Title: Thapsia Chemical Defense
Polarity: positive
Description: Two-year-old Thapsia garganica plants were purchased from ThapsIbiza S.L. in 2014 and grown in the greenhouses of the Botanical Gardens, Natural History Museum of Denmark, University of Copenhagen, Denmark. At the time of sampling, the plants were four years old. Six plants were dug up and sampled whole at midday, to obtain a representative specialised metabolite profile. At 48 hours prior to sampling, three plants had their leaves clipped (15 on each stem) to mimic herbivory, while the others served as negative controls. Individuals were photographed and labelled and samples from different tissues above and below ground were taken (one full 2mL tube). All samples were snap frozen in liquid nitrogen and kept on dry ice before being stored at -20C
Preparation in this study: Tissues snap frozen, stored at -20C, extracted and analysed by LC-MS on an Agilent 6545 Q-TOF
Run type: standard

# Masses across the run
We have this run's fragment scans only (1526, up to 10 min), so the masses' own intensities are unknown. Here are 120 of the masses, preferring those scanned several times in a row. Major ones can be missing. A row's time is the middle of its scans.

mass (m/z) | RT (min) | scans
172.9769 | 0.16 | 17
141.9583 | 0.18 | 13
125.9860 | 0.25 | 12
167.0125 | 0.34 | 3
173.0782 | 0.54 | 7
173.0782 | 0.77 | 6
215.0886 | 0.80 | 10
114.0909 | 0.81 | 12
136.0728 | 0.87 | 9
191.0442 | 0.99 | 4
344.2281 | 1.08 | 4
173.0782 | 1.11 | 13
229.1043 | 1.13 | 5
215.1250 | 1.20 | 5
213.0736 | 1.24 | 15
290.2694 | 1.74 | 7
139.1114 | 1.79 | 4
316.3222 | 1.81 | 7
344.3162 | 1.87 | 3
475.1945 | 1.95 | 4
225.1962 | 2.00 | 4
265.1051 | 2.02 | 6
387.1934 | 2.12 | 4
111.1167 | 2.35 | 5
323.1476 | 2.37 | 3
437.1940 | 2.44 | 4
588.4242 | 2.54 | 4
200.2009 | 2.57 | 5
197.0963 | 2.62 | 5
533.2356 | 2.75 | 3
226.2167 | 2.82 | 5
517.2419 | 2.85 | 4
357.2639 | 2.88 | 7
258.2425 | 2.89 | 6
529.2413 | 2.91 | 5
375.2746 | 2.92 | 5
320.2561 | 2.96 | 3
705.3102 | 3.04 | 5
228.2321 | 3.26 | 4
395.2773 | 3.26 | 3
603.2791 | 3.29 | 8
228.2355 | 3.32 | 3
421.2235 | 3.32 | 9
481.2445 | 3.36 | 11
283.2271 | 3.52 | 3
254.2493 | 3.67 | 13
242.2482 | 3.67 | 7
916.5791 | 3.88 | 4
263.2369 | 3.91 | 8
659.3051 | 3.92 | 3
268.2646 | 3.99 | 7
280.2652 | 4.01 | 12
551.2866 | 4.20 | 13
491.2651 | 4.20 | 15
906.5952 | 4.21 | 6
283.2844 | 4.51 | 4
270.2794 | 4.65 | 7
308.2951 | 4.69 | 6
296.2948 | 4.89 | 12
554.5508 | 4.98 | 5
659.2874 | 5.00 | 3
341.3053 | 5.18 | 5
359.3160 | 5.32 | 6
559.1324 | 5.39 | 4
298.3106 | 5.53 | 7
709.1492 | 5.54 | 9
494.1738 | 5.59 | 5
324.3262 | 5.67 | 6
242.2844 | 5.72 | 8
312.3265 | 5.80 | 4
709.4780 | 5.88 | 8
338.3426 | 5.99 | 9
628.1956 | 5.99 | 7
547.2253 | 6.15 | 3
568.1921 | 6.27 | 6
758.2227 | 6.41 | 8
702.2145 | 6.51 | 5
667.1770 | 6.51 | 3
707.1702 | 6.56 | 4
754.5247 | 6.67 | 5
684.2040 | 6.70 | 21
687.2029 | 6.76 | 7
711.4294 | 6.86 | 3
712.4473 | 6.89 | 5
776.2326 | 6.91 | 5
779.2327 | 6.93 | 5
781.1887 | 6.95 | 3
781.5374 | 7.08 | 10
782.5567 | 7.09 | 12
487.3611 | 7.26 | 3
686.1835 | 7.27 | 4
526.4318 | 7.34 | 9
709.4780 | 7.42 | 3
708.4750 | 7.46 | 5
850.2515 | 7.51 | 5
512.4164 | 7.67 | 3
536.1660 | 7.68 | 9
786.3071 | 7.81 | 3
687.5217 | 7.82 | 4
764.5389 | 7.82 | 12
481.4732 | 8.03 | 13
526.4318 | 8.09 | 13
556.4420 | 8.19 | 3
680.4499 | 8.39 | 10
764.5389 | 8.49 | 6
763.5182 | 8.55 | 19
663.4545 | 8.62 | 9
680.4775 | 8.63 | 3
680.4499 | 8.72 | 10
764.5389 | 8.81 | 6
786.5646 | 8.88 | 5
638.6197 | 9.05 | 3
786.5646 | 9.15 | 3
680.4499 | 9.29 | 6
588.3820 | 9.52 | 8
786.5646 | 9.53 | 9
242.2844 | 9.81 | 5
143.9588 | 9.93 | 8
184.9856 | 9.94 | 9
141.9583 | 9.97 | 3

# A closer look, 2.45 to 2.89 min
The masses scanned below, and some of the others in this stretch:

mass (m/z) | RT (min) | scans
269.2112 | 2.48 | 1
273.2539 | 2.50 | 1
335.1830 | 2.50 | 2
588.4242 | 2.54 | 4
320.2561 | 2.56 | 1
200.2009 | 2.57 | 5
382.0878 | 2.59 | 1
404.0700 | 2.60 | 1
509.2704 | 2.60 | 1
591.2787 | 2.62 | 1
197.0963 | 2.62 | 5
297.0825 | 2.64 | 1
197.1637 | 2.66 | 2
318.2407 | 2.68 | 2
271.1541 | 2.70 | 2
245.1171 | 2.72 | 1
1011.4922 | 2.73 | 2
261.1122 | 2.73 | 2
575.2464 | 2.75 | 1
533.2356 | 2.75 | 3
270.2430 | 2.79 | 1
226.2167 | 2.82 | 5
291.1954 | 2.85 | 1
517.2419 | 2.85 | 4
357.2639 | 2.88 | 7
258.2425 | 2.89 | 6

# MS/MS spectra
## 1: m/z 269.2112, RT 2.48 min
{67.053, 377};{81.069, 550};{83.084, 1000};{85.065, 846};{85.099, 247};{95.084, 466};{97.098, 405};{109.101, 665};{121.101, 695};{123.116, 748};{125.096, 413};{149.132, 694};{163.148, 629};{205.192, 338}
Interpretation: Ion formula C16H29O3+; adduct and structure open.
Chance of each structure for C16H28O3 [M+H]+: oxacycloheptadecane-2,14-dione, O=C1CCCCCCCCCCCC(=O)OCCC1 0.32; oxacycloheptadecane-2,13-dione, O=C1CCCCCCCCCCC(=O)OCCCC1 0.16; other 0.52

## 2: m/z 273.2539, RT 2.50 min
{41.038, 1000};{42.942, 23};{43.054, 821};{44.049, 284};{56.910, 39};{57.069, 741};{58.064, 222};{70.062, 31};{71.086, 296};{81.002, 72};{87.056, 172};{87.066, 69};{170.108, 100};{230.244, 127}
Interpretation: Low-mass fragments fit 71.086 C5H11+, 57.069 C4H9+, 44.049 C2H6N+, 43.054 C3H7+, 41.038 C3H5+. Tentative formulas, best first: C15H33N2O2+, score 0.75. Top candidate: [M+H]+ of C15H32N2O2.

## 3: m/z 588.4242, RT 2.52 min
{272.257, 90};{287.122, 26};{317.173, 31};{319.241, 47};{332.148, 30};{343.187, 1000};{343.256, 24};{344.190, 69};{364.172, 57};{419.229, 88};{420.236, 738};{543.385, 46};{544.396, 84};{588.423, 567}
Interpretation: Ion formula probably C33H59NNaO6+. This ion alone may not settle the call.

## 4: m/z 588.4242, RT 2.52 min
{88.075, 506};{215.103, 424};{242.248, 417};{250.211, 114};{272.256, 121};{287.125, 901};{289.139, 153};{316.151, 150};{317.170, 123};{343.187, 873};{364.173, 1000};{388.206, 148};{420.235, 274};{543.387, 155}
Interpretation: Ion formula probably C33H59NNaO6+. This ion alone may not settle the call.

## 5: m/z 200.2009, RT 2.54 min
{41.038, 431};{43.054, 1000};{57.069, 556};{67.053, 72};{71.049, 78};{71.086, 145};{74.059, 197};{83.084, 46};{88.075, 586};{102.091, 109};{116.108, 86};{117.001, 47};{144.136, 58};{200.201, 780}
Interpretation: Tentatively Dodecanamide, CCCCCCCCCCCC(N)=O or a related isomer (C12H25NO, [M+H]+).

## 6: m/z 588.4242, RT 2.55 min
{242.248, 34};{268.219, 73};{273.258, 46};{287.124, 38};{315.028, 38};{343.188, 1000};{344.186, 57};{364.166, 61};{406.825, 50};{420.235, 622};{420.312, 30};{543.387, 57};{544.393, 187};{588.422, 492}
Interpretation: Ion formula probably C33H59NNaO6+. This ion alone may not settle the call.

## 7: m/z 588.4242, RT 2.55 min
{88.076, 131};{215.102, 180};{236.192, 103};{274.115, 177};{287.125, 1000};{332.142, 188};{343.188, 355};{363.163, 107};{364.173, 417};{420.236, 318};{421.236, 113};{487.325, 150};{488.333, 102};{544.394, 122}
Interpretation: Ion formula probably C33H59NNaO6+. This ion alone may not settle the call.

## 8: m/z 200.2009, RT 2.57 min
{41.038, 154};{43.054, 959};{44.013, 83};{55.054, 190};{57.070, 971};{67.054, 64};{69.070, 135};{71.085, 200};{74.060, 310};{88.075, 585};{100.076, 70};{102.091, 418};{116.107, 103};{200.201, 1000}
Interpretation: Tentatively Dodecanamide, CCCCCCCCCCCC(N)=O or a related isomer (C12H25NO, [M+H]+).

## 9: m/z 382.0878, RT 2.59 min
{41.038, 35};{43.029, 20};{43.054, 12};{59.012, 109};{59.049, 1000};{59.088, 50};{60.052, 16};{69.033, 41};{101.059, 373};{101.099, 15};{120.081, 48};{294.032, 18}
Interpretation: Low-mass fragments fit 59.049 C3H7O+, 59.012 C2H3O2+.

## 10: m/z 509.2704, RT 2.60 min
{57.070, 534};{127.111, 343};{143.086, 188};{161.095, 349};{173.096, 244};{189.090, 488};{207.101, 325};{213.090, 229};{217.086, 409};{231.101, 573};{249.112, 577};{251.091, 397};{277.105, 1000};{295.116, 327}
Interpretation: Ion formula probably C27H41O9+. A better scan would help confirm this.

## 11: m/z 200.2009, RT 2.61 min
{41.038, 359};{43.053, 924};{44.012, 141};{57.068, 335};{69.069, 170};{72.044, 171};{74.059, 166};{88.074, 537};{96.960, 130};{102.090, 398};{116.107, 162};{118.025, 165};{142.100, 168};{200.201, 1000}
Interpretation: Tentatively Dodecanamide, CCCCCCCCCCCC(N)=O or a related isomer (C12H25NO, [M+H]+).

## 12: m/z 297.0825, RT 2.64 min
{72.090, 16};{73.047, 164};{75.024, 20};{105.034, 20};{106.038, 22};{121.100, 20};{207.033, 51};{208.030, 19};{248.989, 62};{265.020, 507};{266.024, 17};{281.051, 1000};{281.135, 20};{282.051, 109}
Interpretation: Likely siloxane background ion.

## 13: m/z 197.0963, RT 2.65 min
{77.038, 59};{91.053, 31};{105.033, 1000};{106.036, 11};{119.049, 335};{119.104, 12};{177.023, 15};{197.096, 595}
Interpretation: C14H13O+; most likely C14H12O as [M+H]+. No structure assigned. Likely class: Benzene and substituted derivatives.

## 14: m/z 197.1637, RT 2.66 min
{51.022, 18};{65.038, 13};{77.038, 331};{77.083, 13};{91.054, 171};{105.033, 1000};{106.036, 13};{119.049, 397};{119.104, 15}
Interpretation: No confident match or formula.

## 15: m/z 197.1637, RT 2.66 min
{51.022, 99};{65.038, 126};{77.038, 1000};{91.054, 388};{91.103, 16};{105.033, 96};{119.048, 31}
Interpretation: No confident match or formula.

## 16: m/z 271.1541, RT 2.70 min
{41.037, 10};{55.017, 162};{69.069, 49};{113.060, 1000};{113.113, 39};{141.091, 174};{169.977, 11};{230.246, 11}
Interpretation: C14H23O5+; most likely C14H22O5 as [M+H]+. No structure assigned.

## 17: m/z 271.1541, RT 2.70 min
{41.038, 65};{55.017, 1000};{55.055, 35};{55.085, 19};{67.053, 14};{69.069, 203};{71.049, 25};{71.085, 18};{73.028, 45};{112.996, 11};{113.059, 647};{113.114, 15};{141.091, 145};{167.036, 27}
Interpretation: C14H23O5+; most likely C14H22O5 as [M+H]+. No structure assigned.

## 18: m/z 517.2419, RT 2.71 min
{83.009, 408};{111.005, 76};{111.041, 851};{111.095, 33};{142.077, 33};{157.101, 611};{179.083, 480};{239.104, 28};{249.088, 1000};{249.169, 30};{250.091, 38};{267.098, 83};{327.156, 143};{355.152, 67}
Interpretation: C26H38NaO9+; most likely C26H38O9 as [M+Na]+. No structure assigned. This ion alone may not settle the call.

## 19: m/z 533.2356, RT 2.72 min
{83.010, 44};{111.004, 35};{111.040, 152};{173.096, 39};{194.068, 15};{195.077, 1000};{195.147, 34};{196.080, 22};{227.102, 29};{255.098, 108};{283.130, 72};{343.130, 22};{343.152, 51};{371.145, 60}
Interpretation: Ion formula C26H38NaO10+; adduct and structure open. A better scan would help confirm this.

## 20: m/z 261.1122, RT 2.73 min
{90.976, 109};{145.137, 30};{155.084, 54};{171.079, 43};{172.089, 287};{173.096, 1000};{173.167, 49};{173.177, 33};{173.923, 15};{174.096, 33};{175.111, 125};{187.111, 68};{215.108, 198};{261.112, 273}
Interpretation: Precursor loses C3H2O3 to 175.111. C15H17O4+; most likely C15H16O4 as [M+H]+. No structure assigned. A better scan would help confirm this.

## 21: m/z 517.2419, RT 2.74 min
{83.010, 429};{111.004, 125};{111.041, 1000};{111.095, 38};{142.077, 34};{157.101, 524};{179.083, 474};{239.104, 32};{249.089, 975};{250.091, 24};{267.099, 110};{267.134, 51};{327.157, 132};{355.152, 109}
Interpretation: C26H38NaO9+; most likely C26H38O9 as [M+Na]+. No structure assigned. This ion alone may not settle the call.

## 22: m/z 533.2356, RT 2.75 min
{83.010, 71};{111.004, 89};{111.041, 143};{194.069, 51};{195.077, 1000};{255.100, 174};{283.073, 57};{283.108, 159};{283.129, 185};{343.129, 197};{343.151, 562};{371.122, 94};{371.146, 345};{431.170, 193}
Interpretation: Ion formula probably C26H38NaO10+. A better scan would help confirm this.

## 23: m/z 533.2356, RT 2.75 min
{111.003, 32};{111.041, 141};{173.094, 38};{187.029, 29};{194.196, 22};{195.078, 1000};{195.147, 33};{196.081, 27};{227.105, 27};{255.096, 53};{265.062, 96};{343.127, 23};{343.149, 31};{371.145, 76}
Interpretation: Ion formula C26H38NaO10+; adduct and structure open. A better scan would help confirm this.

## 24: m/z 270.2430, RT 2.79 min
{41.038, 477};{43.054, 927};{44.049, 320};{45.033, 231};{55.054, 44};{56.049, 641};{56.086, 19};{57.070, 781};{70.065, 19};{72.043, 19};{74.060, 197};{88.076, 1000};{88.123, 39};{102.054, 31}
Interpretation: Level 3: related to the [M+H]+ ion of N,N-Diethyldodecanamide, CCCCCCCCCCCC(=O)N(CC)CC, with +O -H2 (+13.9793 Da). Ion C16H32NO2+, neutral C16H31NO2. Most simply CH2 oxidized to a carbonyl, position undetermined. The link is tentative.

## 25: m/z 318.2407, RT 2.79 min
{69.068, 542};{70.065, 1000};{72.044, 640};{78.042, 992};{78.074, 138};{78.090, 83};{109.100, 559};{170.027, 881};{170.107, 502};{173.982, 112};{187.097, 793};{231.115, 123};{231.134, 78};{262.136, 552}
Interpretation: Low-mass fragments fit 72.044 C3H6NO+, 70.065 C4H8N+.

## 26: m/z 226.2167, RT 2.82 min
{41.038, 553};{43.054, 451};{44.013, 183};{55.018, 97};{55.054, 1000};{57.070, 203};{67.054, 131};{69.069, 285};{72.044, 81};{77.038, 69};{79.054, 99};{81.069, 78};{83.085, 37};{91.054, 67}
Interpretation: Ion formula C14H28NO+; adduct and structure open.

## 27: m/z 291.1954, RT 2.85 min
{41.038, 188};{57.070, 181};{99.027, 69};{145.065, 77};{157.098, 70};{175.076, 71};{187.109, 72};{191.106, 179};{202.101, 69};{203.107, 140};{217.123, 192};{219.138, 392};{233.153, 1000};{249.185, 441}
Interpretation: Precursor loses C2H2O to 249.185. C18H27O3+; most likely C18H26O3 as [M+H]+. No structure assigned.
Chance of each structure for C18H26O3 [M+H]+: 1-(3,5-ditert-butyl-4-hydroxyphenyl)butane-1,3-dione, CC(=O)CC(=O)c1cc(C(C)(C)C)c(O)c(C(C)(C)C)c1 0.44; prop-2-enyl 3,5-ditert-butyl-4-hydroxybenzoate, C=CCOC(=O)c1cc(C(C)(C)C)c(O)c(C(C)(C)C)c1 0.20; 4-(3,5-ditert-butyl-4-hydroxyphenyl)but-2-enoic acid, CC(C)(C)c1cc(CC=CC(=O)O)cc(C(C)(C)C)c1O 0.05; other 0.31

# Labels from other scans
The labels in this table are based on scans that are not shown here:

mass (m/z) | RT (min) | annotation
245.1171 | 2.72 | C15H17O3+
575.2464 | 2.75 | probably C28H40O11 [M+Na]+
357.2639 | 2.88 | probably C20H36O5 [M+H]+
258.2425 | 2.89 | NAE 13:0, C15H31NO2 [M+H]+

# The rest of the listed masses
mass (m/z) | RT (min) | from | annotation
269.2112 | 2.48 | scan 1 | C16H29O3+
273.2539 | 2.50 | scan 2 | no label
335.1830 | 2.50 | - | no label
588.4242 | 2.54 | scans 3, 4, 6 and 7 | tentatively C33H59NNaO6+
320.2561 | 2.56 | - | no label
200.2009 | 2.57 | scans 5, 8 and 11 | tentatively Dodecanamide or an isomer, C12H25NO [M+H]+, usually a lab contaminant
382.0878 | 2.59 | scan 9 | no label
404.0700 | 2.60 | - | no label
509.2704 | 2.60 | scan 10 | tentatively C27H41O9+
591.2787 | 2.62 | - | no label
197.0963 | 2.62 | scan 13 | probably C14H12O [M+H]+
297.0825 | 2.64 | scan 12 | probably a siloxane background ion
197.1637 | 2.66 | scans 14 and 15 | no label
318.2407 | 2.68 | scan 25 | no label
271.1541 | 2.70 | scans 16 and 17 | probably C14H22O5 [M+H]+
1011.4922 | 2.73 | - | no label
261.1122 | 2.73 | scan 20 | probably C15H16O4 [M+H]+
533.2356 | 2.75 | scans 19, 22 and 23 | probably C26H38NaO10+
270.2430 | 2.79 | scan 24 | probably C16H31NO2 [M+H]+
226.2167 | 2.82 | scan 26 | C14H28NO+
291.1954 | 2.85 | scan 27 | probably C18H26O3 [M+H]+
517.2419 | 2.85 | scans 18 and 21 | probably C26H38O9 [M+Na]+